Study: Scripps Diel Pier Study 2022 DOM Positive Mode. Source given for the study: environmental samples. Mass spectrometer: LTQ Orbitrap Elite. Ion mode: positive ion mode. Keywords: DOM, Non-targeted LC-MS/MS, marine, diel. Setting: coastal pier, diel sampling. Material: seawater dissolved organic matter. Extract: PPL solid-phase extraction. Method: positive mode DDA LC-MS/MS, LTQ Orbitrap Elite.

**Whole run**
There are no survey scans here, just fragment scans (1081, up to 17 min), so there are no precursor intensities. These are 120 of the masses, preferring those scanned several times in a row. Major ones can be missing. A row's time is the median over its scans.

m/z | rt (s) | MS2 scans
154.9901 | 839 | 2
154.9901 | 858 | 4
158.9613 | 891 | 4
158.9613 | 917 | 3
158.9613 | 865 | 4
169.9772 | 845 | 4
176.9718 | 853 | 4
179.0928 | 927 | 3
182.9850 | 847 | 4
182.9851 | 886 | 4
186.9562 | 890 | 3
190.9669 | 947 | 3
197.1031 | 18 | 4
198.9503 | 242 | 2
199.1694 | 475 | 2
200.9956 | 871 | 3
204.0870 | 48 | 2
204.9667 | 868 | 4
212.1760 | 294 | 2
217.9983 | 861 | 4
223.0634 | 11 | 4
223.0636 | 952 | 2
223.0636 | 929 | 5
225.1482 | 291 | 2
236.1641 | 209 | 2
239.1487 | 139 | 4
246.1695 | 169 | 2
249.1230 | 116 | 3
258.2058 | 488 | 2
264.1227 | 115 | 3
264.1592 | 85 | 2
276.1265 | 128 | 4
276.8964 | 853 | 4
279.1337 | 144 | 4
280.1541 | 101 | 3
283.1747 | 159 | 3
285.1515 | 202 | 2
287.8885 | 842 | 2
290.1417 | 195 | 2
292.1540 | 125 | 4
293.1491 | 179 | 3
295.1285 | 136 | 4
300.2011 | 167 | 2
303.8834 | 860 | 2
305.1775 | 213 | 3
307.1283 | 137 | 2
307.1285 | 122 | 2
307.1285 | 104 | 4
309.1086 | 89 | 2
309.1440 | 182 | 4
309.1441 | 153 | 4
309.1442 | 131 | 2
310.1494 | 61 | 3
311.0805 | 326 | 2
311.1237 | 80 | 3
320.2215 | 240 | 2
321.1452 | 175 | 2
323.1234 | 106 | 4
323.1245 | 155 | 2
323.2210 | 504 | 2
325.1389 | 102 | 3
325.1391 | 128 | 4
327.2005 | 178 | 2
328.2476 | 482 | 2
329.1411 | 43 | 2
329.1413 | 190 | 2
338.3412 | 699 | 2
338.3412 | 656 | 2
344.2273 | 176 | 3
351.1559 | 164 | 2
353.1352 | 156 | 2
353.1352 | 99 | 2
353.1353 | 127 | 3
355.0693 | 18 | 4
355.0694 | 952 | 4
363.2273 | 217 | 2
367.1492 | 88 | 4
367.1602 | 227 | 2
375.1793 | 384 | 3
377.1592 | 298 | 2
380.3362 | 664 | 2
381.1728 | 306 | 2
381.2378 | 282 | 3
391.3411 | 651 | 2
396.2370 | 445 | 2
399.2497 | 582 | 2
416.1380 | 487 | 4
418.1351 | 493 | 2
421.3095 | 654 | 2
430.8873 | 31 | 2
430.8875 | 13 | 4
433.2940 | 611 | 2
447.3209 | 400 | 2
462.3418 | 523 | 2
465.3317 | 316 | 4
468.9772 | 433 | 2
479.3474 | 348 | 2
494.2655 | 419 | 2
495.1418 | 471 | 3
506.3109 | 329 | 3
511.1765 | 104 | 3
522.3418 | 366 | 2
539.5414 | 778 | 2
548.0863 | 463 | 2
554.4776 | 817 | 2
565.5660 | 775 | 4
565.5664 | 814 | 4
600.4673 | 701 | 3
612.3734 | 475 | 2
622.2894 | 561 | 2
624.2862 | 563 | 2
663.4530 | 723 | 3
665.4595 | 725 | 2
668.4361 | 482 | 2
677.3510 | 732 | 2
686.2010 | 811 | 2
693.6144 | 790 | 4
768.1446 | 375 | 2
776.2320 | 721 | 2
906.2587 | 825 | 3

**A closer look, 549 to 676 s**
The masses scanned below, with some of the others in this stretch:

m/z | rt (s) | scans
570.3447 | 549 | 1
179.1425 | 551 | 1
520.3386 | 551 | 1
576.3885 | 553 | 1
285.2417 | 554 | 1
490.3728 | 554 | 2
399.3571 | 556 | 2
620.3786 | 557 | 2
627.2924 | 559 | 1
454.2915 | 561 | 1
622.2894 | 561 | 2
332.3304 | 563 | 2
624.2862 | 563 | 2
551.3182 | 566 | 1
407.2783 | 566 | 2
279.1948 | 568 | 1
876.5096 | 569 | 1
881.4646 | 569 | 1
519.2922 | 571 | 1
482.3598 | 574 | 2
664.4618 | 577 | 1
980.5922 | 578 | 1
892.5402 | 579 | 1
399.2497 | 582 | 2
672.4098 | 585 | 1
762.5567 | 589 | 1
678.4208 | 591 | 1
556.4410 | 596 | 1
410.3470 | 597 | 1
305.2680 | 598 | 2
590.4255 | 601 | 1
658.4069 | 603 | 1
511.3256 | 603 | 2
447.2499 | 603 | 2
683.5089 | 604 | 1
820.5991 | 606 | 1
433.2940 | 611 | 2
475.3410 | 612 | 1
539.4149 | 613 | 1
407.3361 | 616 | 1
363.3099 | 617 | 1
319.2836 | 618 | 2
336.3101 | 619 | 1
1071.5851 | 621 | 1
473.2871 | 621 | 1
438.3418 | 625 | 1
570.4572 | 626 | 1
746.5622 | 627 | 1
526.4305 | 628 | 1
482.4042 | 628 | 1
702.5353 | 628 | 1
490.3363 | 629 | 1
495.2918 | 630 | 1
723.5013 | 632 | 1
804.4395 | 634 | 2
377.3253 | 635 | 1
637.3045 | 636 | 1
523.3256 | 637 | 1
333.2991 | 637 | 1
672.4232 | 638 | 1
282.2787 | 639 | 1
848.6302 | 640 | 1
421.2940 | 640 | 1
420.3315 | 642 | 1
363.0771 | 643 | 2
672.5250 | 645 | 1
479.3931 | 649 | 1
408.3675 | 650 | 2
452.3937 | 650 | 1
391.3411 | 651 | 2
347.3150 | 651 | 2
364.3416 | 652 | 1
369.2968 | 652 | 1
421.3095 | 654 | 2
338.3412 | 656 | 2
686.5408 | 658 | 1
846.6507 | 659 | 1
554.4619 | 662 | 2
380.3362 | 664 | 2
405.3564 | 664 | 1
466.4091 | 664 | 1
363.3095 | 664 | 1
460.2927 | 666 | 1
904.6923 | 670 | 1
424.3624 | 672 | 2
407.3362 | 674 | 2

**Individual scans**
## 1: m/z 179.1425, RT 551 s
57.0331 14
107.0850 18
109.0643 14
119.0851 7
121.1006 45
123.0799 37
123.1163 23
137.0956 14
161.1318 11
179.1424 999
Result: The ion is C12H19O+.
Fragment ions:
57.0331 = C3H5O+ (loss of C9H14)
107.0850 = C8H11+ (loss of C4H8O)
109.0643 = C7H9O+ (loss of C5H10)
119.0851 = C9H11+ (loss of C3H8O)
121.1006 = C9H13+ (loss of C3H6O)
123.0799 = C8H11O+ (loss of C4H8)
123.1163 = C9H15+ (loss of C3H4O)
137.0956 = C9H13O+ (loss of C3H6)
161.1318 = C12H17+ (loss of H2O)
179.1424 = C12H19O+ (precursor)

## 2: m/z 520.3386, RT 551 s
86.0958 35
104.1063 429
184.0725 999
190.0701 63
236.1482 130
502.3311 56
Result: LPC 18:2, C26H50NO7P, [M+H]+; lysophosphatidylcholine by its class-specific fragments.
Fragment ions:
104.1063 = C5H14NO+
184.0725 = C5H15NO4P+

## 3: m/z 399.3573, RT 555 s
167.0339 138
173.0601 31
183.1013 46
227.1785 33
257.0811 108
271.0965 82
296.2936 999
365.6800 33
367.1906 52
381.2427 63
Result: [M+H]+ of C23H46N2O3; a weak lead is pendecamaine, CCCCCCCCCCCCCCCC(=O)NCCC[N+](C)(C)CC(=O)[O-] or something close to it. This scan alone may not settle the call.
Fragment ions:
183.1013 = C10H15O3+
296.2936 = C19H38NO+ (loss of C4H9NO2)

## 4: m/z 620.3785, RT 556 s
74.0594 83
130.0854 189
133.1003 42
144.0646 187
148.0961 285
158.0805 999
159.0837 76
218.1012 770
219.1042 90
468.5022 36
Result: Low-mass fragments fit 158.0805 C7H12NO3+, 148.0961 C6H14NO3+, 144.0646 C6H10NO3+, 130.0854 C6H12NO2+, 74.0594 C3H8NO+.

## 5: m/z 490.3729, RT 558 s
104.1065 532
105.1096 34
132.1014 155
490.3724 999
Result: Likely LDGCC 16:0, CCCCCCCCCCCCCCCC(=O)OCC(O)COC(OCC[N+](C)(C)C)C(=O)[O-] or a close isomer (C26H51NO7, [M+H]+).
Fragment ions:
104.1065 = C5H14NO+
132.1014 = C6H14NO2+
490.3724 = C26H52NO7+ (precursor)

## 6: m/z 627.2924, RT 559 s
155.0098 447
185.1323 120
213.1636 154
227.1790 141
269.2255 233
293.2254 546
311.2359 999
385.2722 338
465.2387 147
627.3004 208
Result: Precursor loses C6H10O5 to 465.2387.

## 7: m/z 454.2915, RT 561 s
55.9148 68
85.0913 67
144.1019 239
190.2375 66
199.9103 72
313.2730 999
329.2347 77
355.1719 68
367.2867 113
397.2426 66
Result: [M+H]+ of LPE 16:0, C21H44NO7P (rule-based lipid annotation).
Fragment ions:
144.1019 = C7H14NO2+
313.2730 = C19H37O3+ (loss of C2H8NO4P)

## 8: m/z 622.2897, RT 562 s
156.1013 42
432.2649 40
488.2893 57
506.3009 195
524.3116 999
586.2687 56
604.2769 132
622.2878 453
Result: Precursor loses H2O to 604.2769, H3PO4 to 524.3116.

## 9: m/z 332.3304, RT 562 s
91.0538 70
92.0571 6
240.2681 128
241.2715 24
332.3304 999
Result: [M]+ of C23H42N: Benzyl-dimethyl-tetradecylammonium, CCCCCCCCCCCCCC[N+](C)(C)Cc1ccccc1, or an isomer much like it. Likely class: Benzene and substituted derivatives.
Fragment ions:
91.0538 = C7H7+
240.2681 = C16H34N+ (loss of C7H8)
332.3304 = C23H42N+ (precursor)

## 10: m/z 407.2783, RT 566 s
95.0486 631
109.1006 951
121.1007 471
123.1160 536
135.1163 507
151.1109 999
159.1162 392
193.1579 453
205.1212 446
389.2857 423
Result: The ion is C24H39O5+.
Fragment ions:
95.0486 = C6H7O+
109.1006 = C8H13+
121.1007 = C9H13+
123.1160 = C9H15+
135.1163 = C10H15+
151.1109 = C10H15O+
159.1162 = C12H15+
193.1579 = C13H21O+
205.1212 = C13H17O2+

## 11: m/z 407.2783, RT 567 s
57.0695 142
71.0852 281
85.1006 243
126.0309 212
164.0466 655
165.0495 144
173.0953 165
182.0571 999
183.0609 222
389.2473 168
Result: C24H39O5+; most likely C24H38O5 as [M+H]+. No structure assigned. This scan alone may not settle the call.
Fragment ions:
57.0695 = C4H9+
71.0852 = C5H11+
85.1006 = C6H13+
126.0309 = C6H6O3+•
164.0466 = C9H8O3+•
173.0953 = C12H13O+
182.0571 = C9H10O4+•

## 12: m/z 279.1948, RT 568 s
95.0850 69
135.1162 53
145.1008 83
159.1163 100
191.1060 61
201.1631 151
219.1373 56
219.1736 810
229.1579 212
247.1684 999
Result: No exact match. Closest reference: Methyl jasmonate, CCC=CCC1C(=O)CCC1CC(=O)OC ([M+H]+ 225.1485), shifted by +54.0470 (+C4H6). 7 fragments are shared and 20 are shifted. Likely C17H26O3, observed as [M+H]+. Treat the relationship as a lead only.
Fragment ions:
95.0850 = C7H11+ (loss of C10H16O3)
135.1162 = C10H15+ (loss of C7H12O3)
145.1008 = C11H13+ (loss of C6H14O3)
159.1163 = C12H15+ (loss of C5H12O3)
191.1060 = C12H15O2+ (loss of C5H12O)
201.1631 = C15H21+ (loss of C2H6O3)
219.1373 = C14H19O2+ (loss of C3H8O)
219.1736 = C15H23O+ (loss of C2H4O2)
229.1579 = C16H21O+
247.1684 = C16H23O2+ (loss of CH4O)

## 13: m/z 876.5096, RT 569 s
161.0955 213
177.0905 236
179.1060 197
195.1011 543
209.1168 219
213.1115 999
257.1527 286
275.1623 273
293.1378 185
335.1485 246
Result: Level 3: C47H70O14 | [M+NH4]+ | pectenotoxin 2 or isomer | O1C2CCC13CCCC(O3)C(C)C(=O)OC1CC(C3(O)OCCC(C)C3O)OC1C=CC(C)=CC(C)CC1(C)CCC(O1)C13CCC(C)(CC(O1)C1OC(C)(CC1=O)C2O)O3. Compound class: Macrolides and analogues.
Fragment ions:
161.0955 = C11H13O+
177.0905 = C11H13O2+
179.1060 = C11H15O2+
195.1011 = C11H15O3+
209.1168 = C12H17O3+
213.1115 = C11H17O4+
257.1527 = C17H21O2+
275.1623 = C17H23O3+
293.1378 = C16H21O5+

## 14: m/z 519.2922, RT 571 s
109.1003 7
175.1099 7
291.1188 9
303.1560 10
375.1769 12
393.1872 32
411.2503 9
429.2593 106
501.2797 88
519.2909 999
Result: C27H44NaO8+; most likely C27H44O8 as [M+Na]+. No structure assigned.
Fragment ions:
109.1003 = C8H13+
291.1188 = C14H20NaO5+
303.1560 = C16H24NaO4+
375.1769 = C19H28NaO6+ (loss of C8H16O2)
393.1872 = C19H30NaO7+ (loss of C8H14O)
411.2503 = C26H35O4+
429.2593 = C24H38NaO5+ (loss of C3H6O3)
501.2797 = C27H42NaO7+ (loss of H2O)
519.2909 = C27H44NaO8+ (precursor)

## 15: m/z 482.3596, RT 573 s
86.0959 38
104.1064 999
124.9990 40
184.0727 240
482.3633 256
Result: Probably LPC O-16:0, C24H52NO6P, as [M+H]+.
Fragment ions:
104.1064 = C5H14NO+
184.0727 = C5H15NO4P+
482.3633 = C24H53NO6P+ (precursor)

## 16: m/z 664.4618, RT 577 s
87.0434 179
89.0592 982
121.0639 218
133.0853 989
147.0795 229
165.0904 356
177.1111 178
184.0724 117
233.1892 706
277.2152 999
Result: C34H66NO11+; most likely C34H62O11 as [M+NH4]+. No structure assigned.
Candidates for C34H62O11 [M+NH4]+, with the chance of each:
Oxtoxynol-10, CC(C)(C)CC(C)(C)c1ccc(OCCOCCOCCOCCOCCOCCOCCOCCOCCOCCO)cc1 (0.48)
CCCCCCCCc1ccc(OCCOCCOCCOCCOCCOCCOCCOCCOCCOCCO)cc1 (0.10)
none of these (0.42)
Fragment ions:
87.0434 = C4H7O2+
89.0592 = C4H9O2+
121.0639 = C8H9O+
133.0853 = C6H13O3+
147.0795 = C10H11O+
165.0904 = C10H13O2+
177.1111 = C8H17O4+
233.1892 = C16H25O+
277.2152 = C18H29O2+

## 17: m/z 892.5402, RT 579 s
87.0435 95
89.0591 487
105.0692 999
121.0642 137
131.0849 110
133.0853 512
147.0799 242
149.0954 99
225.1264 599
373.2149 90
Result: C48H78NO14+; most likely C48H74O14 as [M+NH4]+. No structure assigned. Likely class: Benzene and substituted derivatives.
Fragment ions:
87.0435 = C4H7O2+
105.0692 = C8H9+
121.0642 = C8H9O+
131.0849 = C10H11+
147.0799 = C10H11O+
149.0954 = C10H13O+
225.1264 = C16H17O+
373.2149 = C26H29O2+

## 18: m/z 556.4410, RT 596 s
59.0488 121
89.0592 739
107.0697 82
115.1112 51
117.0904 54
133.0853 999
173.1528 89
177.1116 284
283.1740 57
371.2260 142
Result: [M+NH4]+ of C28H58O9; a weak lead is Octaethylene glycol monododecyl ether, CCCCCCCCCCCCOCCOCCOCCOCCOCCOCCOCCOCCO or something close to it. Likely class: Organooxygen compounds.
Fragment ions:
59.0488 = C3H7O+
89.0592 = C4H9O2+
107.0697 = C4H11O3+
115.1112 = C7H15O+
117.0904 = C6H13O2+
133.0853 = C6H13O3+
173.1528 = C10H21O2+
177.1116 = C8H17O4+
283.1740 = C12H27O7+
371.2260 = C16H35O9+ (loss of C12H27N)

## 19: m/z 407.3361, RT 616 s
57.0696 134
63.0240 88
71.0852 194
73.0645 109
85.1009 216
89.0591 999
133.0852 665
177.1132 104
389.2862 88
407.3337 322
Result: Likely Laureth-5, CCCCCCCCCCCCOCCOCCOCCOCCOCCO or a close isomer (C22H46O6, [M+H]+). Likely class: Organooxygen compounds.
Fragment ions:
57.0696 = C4H9+
71.0852 = C5H11+
73.0645 = C4H9O+
85.1009 = C6H13+
407.3337 = C22H47O6+ (precursor)

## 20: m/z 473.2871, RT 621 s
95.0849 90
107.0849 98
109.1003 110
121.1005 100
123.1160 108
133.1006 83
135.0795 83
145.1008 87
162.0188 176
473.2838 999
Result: Low-mass fragments fit 145.1008 C11H13+, 135.0795 C9H11O+, 133.1006 C10H13+, 123.1160 C9H15+, 121.1005 C9H13+, 109.1003 C8H13+, 107.0849 C8H11+, 95.0849 C7H11+.

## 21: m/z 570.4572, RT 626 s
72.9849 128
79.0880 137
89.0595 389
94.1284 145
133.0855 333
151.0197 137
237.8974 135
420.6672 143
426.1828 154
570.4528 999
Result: The ion is C29H64NO9+. This scan alone may not settle the call.

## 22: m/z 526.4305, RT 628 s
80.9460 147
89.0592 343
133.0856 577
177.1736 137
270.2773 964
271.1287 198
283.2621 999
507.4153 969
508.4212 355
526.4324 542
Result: The ion is C27H60NO8+. This scan alone may not settle the call.

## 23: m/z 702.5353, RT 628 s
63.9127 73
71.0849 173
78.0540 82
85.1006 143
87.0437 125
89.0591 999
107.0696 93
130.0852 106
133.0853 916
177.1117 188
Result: C35H76NO12+; most likely C35H72O12 as [M+NH4]+. No structure assigned. Likely class: Organooxygen compounds.
Candidates for C35H72O12 [M+NH4]+, with the chance of each:
CCCCCCCCCCCCCOCCOCCOCCOCCOCCOCCOCCOCCOCCOCCOCCO (0.49)
CC(C)CCCCCCCCCCOCCOCCOCCOCCOCCOCCOCCOCCOCCOCCOCCO (0.03)
none of these (0.48)
Fragment ions:
71.0849 = C5H11+
85.1006 = C6H13+
87.0437 = C4H7O2+
89.0591 = C4H9O2+
107.0696 = C4H11O3+
133.0853 = C6H13O3+
177.1117 = C8H17O4+

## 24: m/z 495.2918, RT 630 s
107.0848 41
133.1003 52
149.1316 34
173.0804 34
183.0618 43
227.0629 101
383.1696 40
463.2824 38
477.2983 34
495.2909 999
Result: C25H44NaO8+; most likely C25H44O8 as [M+Na]+. No structure assigned. This ion alone may not settle the call.
Fragment ions:
107.0848 = C8H11+
133.1003 = C10H13+
149.1316 = C11H17+
173.0804 = C8H13O4+
183.0618 = C7H12NaO4+
495.2909 = C25H44NaO8+ (precursor)

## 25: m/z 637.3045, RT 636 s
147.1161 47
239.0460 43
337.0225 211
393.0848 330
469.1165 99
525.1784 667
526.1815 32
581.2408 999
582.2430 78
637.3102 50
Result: Ion formula probably C33H51O8P2+.
Candidates for C33H50O8P2 [M+H]+, with the chance of each:
CC(C)(C)c1ccc(OP2(=O)OCC3(CO2)COP(=O)(Oc2ccc(C(C)(C)C)cc2C(C)(C)C)OC3)c(C(C)(C)C)c1 (0.47)
none of these (0.53)
Fragment ions:
147.1161 = C11H15+
239.0460 = C11H12O4P+
337.0225 = C11H15O8P2+
393.0848 = C15H23O8P2+
469.1165 = C21H27O8P2+ (loss of C12H24)
525.1784 = C25H35O8P2+ (loss of C8H16)
581.2408 = C29H43O8P2+ (loss of C4H8)
637.3102 = C33H51O8P2+ (precursor)

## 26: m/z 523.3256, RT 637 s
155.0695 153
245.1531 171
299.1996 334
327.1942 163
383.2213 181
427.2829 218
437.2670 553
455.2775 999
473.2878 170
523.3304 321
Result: C29H47O8+; most likely C29H46O8 as [M+H]+. No structure assigned.
Fragment ions:
155.0695 = C8H11O3+
245.1531 = C16H21O2+
299.1996 = C20H27O2+
427.2829 = C27H39O4+
437.2670 = C28H37O4+
455.2775 = C28H39O5+
473.2878 = C28H41O6+
523.3304 = C29H47O8+ (precursor)

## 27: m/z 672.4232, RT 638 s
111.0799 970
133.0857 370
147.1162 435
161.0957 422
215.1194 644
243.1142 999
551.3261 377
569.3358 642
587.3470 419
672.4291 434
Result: Low-mass fragments fit 147.1162 C11H15+, 133.0857 C6H13O3+, 111.0799 C7H11O+.

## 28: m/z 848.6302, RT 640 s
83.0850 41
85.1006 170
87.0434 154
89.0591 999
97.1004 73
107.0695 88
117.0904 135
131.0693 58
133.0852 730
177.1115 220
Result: C42H90NO15+; most likely C42H86O15 as [M+NH4]+. No structure assigned. Likely class: Organooxygen compounds.
Candidates for C42H86O15 [M+NH4]+, with the chance of each:
CCCCCCCCCCCCCCOCCOCCOCCOCCOCCOCCOCCOCCOCCOCCOCCOCCOCCOCCO (0.47)
none of these (0.53)
Fragment ions:
83.0850 = C6H11+
85.1006 = C6H13+
87.0434 = C4H7O2+
89.0591 = C4H9O2+
97.1004 = C7H13+
107.0695 = C4H11O3+
117.0904 = C6H13O2+
131.0693 = C6H11O3+
133.0852 = C6H13O3+
177.1115 = C8H17O4+

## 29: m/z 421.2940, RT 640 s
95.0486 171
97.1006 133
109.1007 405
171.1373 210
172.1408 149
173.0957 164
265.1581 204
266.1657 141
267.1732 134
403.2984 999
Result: Low-mass fragments fit 171.1373 C10H19O2+, 109.1007 C8H13+, 97.1006 C7H13+, 95.0486 C6H7O+.

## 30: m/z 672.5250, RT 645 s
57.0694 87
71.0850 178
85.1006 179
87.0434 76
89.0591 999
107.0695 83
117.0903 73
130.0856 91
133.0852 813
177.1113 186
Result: [M+NH4]+ of C34H70O11; a weak lead is CCCCCCCCCCCCCCOCCOCCOCCOCCOCCOCCOCCOCCOCCOCCO or something close to it. Likely class: Organooxygen compounds.
Fragment ions:
57.0694 = C4H9+
71.0850 = C5H11+
85.1006 = C6H13+
87.0434 = C4H7O2+
89.0591 = C4H9O2+
107.0695 = C4H11O3+
117.0903 = C6H13O2+
133.0852 = C6H13O3+
177.1113 = C8H17O4+

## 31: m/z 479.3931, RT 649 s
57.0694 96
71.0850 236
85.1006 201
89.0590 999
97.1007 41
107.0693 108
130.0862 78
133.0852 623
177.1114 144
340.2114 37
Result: [M+H]+ of C26H54O7; a weak lead is 3,6,9,12,15,18-Hexaoxadotriacontan-1-ol, CCCCCCCCCCCCCCOCCOCCOCCOCCOCCOCCO or something close to it. Likely class: Organooxygen compounds.
Fragment ions:
57.0694 = C4H9+
71.0850 = C5H11+
85.1006 = C6H13+
97.1007 = C7H13+
107.0693 = C4H11O3+

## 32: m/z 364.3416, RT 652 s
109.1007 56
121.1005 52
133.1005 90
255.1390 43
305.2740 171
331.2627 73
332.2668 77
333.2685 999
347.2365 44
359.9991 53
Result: Ion formula probably C20H46NO4+. This scan alone may not settle the call. Some main peaks are unassigned, so the spectrum may be mixed.

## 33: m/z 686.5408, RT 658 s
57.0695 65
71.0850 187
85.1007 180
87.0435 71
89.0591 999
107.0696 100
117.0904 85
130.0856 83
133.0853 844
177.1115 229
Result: [M+NH4]+ of C35H72O11; a weak lead is CCCCCCCCCCCCCCCOCCOCCOCCOCCOCCOCCOCCOCCOCCOCCO or something close to it. Likely class: Organooxygen compounds.
Candidates for C35H72O11 [M+NH4]+, with the chance of each:
CCCCCCCCCCCCCCCOCCOCCOCCOCCOCCOCCOCCOCCOCCOCCO (0.40)
none of these (0.60)
Fragment ions:
57.0695 = C4H9+
71.0850 = C5H11+
85.1007 = C6H13+
87.0435 = C4H7O2+
89.0591 = C4H9O2+
107.0696 = C4H11O3+
117.0904 = C6H13O2+
133.0853 = C6H13O3+
177.1115 = C8H17O4+

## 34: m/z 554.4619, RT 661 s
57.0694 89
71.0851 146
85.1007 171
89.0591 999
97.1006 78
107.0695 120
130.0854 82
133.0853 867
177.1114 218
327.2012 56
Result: [M+NH4]+ of C29H60O8; a weak lead is CCCCCCCCCCCCCCCOCCOCCOCCOCCOCCOCCOCCO or something close to it. Likely class: Organooxygen compounds.
Fragment ions:
57.0694 = C4H9+
71.0851 = C5H11+
85.1007 = C6H13+
97.1006 = C7H13+
107.0695 = C4H11O3+

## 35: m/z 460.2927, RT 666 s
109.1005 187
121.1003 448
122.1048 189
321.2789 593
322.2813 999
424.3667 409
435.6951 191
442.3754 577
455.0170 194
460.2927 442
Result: Low-mass fragments fit 121.1003 C9H13+, 109.1005 C8H13+.

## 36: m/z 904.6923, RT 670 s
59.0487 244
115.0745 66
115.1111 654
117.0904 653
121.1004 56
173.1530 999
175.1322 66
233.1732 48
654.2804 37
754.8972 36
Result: Ion formula probably C46H98NO15+.
Candidates for C46H94O15 [M+NH4]+, with the chance of each:
CCCCOCC(C)OCC(C)OCC(C)OCC(C)OCC(C)OCC(C)OCC(C)OCC(C)OCC(C)OCC(C)OCC(C)OCC(C)OCC(C)OCC(C)O (0.38)
CCCCOC(C)COC(C)COC(C)COC(C)COC(C)COC(C)COC(C)COC(C)COC(C)COC(C)COC(C)COC(C)COC(C)COC(C)CO (0.11)
none of these (0.51)
Fragment ions:
59.0487 = C3H7O+
115.0745 = C6H11O2+
115.1111 = C7H15O+
117.0904 = C6H13O2+
121.1004 = C9H13+
173.1530 = C10H21O2+
175.1322 = C9H19O3+
233.1732 = C12H25O4+

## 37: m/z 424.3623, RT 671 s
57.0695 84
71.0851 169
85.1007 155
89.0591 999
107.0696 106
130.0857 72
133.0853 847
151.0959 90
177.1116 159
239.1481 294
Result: Likely Laureth-5, CCCCCCCCCCCCOCCOCCOCCOCCOCCO or a close isomer (C22H46O6, [M+NH4]+). Likely class: Organooxygen compounds.
Fragment ions:
57.0695 = C4H9+
71.0851 = C5H11+
85.1007 = C6H13+
107.0696 = C4H11O3+
151.0959 = C6H15O4+
239.1481 = C10H23O6+ (loss of C12H27N)

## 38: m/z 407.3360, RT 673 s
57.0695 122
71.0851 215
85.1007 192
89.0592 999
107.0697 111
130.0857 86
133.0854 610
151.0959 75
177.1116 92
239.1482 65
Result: Appears at about the same time as scan 37, and the two masses fit one molecule, C22H46O6, as [M+NH4]+ there and [M+H]+ here. Level 2: Laureth-5 | C22H46O6 | [M+H]+ | CCCCCCCCCCCCOCCOCCOCCOCCOCCO Branching and double-bond position are not determined by this spectrum. Belongs to Organic oxygen compounds > Organooxygen compounds.
Fragment ions:
57.0695 = C4H9+
71.0851 = C5H11+
85.1007 = C6H13+
151.0959 = C6H15O4+
239.1482 = C10H23O6+ (loss of C12H24)

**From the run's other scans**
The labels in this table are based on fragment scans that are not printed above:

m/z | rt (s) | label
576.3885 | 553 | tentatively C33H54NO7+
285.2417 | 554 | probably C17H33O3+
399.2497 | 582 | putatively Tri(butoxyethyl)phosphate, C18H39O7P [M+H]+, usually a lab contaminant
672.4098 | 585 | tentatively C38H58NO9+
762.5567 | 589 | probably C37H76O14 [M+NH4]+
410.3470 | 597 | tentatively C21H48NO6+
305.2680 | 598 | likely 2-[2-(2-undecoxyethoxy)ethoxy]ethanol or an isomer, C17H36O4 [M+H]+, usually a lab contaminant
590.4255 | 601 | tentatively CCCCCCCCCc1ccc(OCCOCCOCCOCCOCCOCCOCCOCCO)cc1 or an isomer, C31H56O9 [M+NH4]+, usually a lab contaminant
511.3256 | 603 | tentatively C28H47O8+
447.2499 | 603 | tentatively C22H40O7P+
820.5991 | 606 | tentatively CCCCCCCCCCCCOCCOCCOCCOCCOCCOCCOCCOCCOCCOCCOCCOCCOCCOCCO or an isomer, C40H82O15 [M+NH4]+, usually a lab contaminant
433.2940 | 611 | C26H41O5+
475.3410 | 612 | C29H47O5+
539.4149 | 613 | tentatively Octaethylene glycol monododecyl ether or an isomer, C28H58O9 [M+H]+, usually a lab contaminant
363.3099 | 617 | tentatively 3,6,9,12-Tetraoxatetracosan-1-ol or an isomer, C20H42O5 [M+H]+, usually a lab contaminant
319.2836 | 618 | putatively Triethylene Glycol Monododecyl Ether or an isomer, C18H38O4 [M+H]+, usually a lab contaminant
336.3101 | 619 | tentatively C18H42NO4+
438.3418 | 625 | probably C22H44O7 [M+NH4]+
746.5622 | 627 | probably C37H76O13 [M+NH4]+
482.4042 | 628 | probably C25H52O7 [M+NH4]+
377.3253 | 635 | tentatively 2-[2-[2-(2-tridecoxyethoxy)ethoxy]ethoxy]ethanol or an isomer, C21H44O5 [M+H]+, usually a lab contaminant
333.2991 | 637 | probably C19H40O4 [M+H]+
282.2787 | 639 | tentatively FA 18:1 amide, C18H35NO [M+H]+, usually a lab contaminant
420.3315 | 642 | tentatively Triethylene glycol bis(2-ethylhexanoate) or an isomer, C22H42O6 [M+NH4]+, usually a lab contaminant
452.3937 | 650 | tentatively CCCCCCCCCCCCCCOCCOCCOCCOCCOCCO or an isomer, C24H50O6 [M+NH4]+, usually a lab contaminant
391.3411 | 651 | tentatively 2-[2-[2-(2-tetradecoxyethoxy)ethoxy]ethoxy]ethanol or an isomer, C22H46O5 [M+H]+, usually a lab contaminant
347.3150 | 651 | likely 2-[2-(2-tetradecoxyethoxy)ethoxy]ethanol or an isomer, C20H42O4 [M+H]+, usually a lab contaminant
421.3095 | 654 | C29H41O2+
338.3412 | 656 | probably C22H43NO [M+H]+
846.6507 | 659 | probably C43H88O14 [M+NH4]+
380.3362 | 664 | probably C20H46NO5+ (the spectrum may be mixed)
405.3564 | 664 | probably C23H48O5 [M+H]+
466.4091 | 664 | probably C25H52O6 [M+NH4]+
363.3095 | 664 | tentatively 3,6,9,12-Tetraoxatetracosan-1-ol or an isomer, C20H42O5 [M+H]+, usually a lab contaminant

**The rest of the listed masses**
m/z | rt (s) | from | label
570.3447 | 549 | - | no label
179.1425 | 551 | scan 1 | C12H19O+
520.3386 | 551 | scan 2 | LPC 18:2, C26H50NO7P [M+H]+
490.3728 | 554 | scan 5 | likely LDGCC 16:0 or an isomer, C26H51NO7 [M+H]+
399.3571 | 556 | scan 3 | tentatively pendecamaine or an isomer, C23H46N2O3 [M+H]+, usually a lab contaminant
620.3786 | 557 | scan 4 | no label
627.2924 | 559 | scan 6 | no label
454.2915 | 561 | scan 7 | LPE 16:0, C21H44NO7P [M+H]+
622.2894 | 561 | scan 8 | no label
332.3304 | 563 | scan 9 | Benzyl-dimethyl-tetradecylammonium or an isomer, C23H42N [M]+, usually a lab contaminant
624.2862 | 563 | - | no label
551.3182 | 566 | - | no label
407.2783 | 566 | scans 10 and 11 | probably C24H38O5 [M+H]+
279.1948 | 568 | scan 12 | probably C17H26O3 [M+H]+
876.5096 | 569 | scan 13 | tentatively pectenotoxin 2 or an isomer, C47H70O14 [M+NH4]+
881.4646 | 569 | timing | probably [M+Na]+ of the molecule that gives 876.5096 (tentatively pectenotoxin 2 or an isomer)
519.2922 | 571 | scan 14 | probably C27H44O8 [M+Na]+
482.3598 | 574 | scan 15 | likely LPC O-16:0, C24H52NO6P [M+H]+
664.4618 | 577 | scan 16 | probably C34H62O11 [M+NH4]+
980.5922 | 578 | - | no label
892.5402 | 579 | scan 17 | probably C48H74O14 [M+NH4]+
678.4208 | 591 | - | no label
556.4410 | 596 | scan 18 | tentatively Octaethylene glycol monododecyl ether or an isomer, C28H58O9 [M+NH4]+, usually a lab contaminant
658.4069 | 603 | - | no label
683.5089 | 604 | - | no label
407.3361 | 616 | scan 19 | likely Laureth-5 or an isomer, C22H46O6 [M+H]+, usually a lab contaminant
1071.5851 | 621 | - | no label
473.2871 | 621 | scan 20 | no label
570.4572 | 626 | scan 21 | probably C29H64NO9+
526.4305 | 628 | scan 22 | probably C27H60NO8+
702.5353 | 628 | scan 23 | probably C35H72O12 [M+NH4]+
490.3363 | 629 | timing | probably [M+NH4]+ of the molecule that gives 495.2918 (C25H44O8)
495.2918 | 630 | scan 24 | probably C25H44O8 [M+Na]+
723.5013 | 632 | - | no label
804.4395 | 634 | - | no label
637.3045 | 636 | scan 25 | tentatively C33H51O8P2+
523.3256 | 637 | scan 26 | probably C29H46O8 [M+H]+
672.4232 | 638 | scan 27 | no label
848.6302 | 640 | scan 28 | probably C42H86O15 [M+NH4]+
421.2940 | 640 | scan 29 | no label
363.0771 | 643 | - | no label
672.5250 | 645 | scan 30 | tentatively CCCCCCCCCCCCCCOCCOCCOCCOCCOCCOCCOCCOCCOCCOCCO or an isomer, C34H70O11 [M+NH4]+, usually a lab contaminant
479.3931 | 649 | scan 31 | tentatively 3,6,9,12,15,18-Hexaoxadotriacontan-1-ol or an isomer, C26H54O7 [M+H]+, usually a lab contaminant
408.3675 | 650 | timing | probably [M+NH4]+ of the molecule that gives 391.3411 (C22H46O5), usually a lab contaminant
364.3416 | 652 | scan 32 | tentatively C20H46NO4+ (the spectrum may be mixed)
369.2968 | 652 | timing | probably [M+Na]+ of the molecule that gives 347.3150 (likely 2-[2-(2-tetradecoxyethoxy)ethoxy]ethanol or an isomer), usually a lab contaminant
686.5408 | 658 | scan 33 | tentatively CCCCCCCCCCCCCCCOCCOCCOCCOCCOCCOCCOCCOCCOCCOCCO or an isomer, C35H72O11 [M+NH4]+, usually a lab contaminant
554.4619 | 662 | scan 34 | tentatively CCCCCCCCCCCCCCCOCCOCCOCCOCCOCCOCCOCCO or an isomer, C29H60O8 [M+NH4]+, usually a lab contaminant
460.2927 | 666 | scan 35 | no label
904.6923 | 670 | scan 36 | tentatively C46H98NO15+
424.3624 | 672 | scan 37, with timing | probably [M+NH4]+ of the molecule that gives 407.3362 (putatively Laureth-5 or an isomer), usually a lab contaminant
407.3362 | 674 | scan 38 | putatively Laureth-5 or an isomer, C22H46O6 [M+H]+, usually a lab contaminant

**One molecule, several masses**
- At 569 s, 2 masses probably come from one molecule, tentatively pectenotoxin 2 or an isomer (C47H70O14): 876.5096 [M+NH4]+ and 881.4646 [M+Na]+.
- At 630 s, 2 masses probably come from one molecule, C25H44O8: 495.2918 [M+Na]+ and 490.3363 [M+NH4]+.
- At 651 s, 2 masses probably come from one molecule, tentatively 2-[2-[2-(2-tetradecoxyethoxy)ethoxy]ethoxy]ethanol or an isomer (C22H46O5), usually a lab contaminant: 391.3411 [M+H]+ and 408.3675 [M+NH4]+.
- At 651 s, 2 masses probably come from one molecule, likely 2-[2-(2-tetradecoxyethoxy)ethoxy]ethanol or an isomer (C20H42O4), usually a lab contaminant: 347.3150 [M+H]+ and 369.2968 [M+Na]+.
- At 674 s, 2 masses probably come from one molecule, putatively Laureth-5 or an isomer (C22H46O6), usually a lab contaminant: 407.3362 [M+H]+ and 424.3624 [M+NH4]+.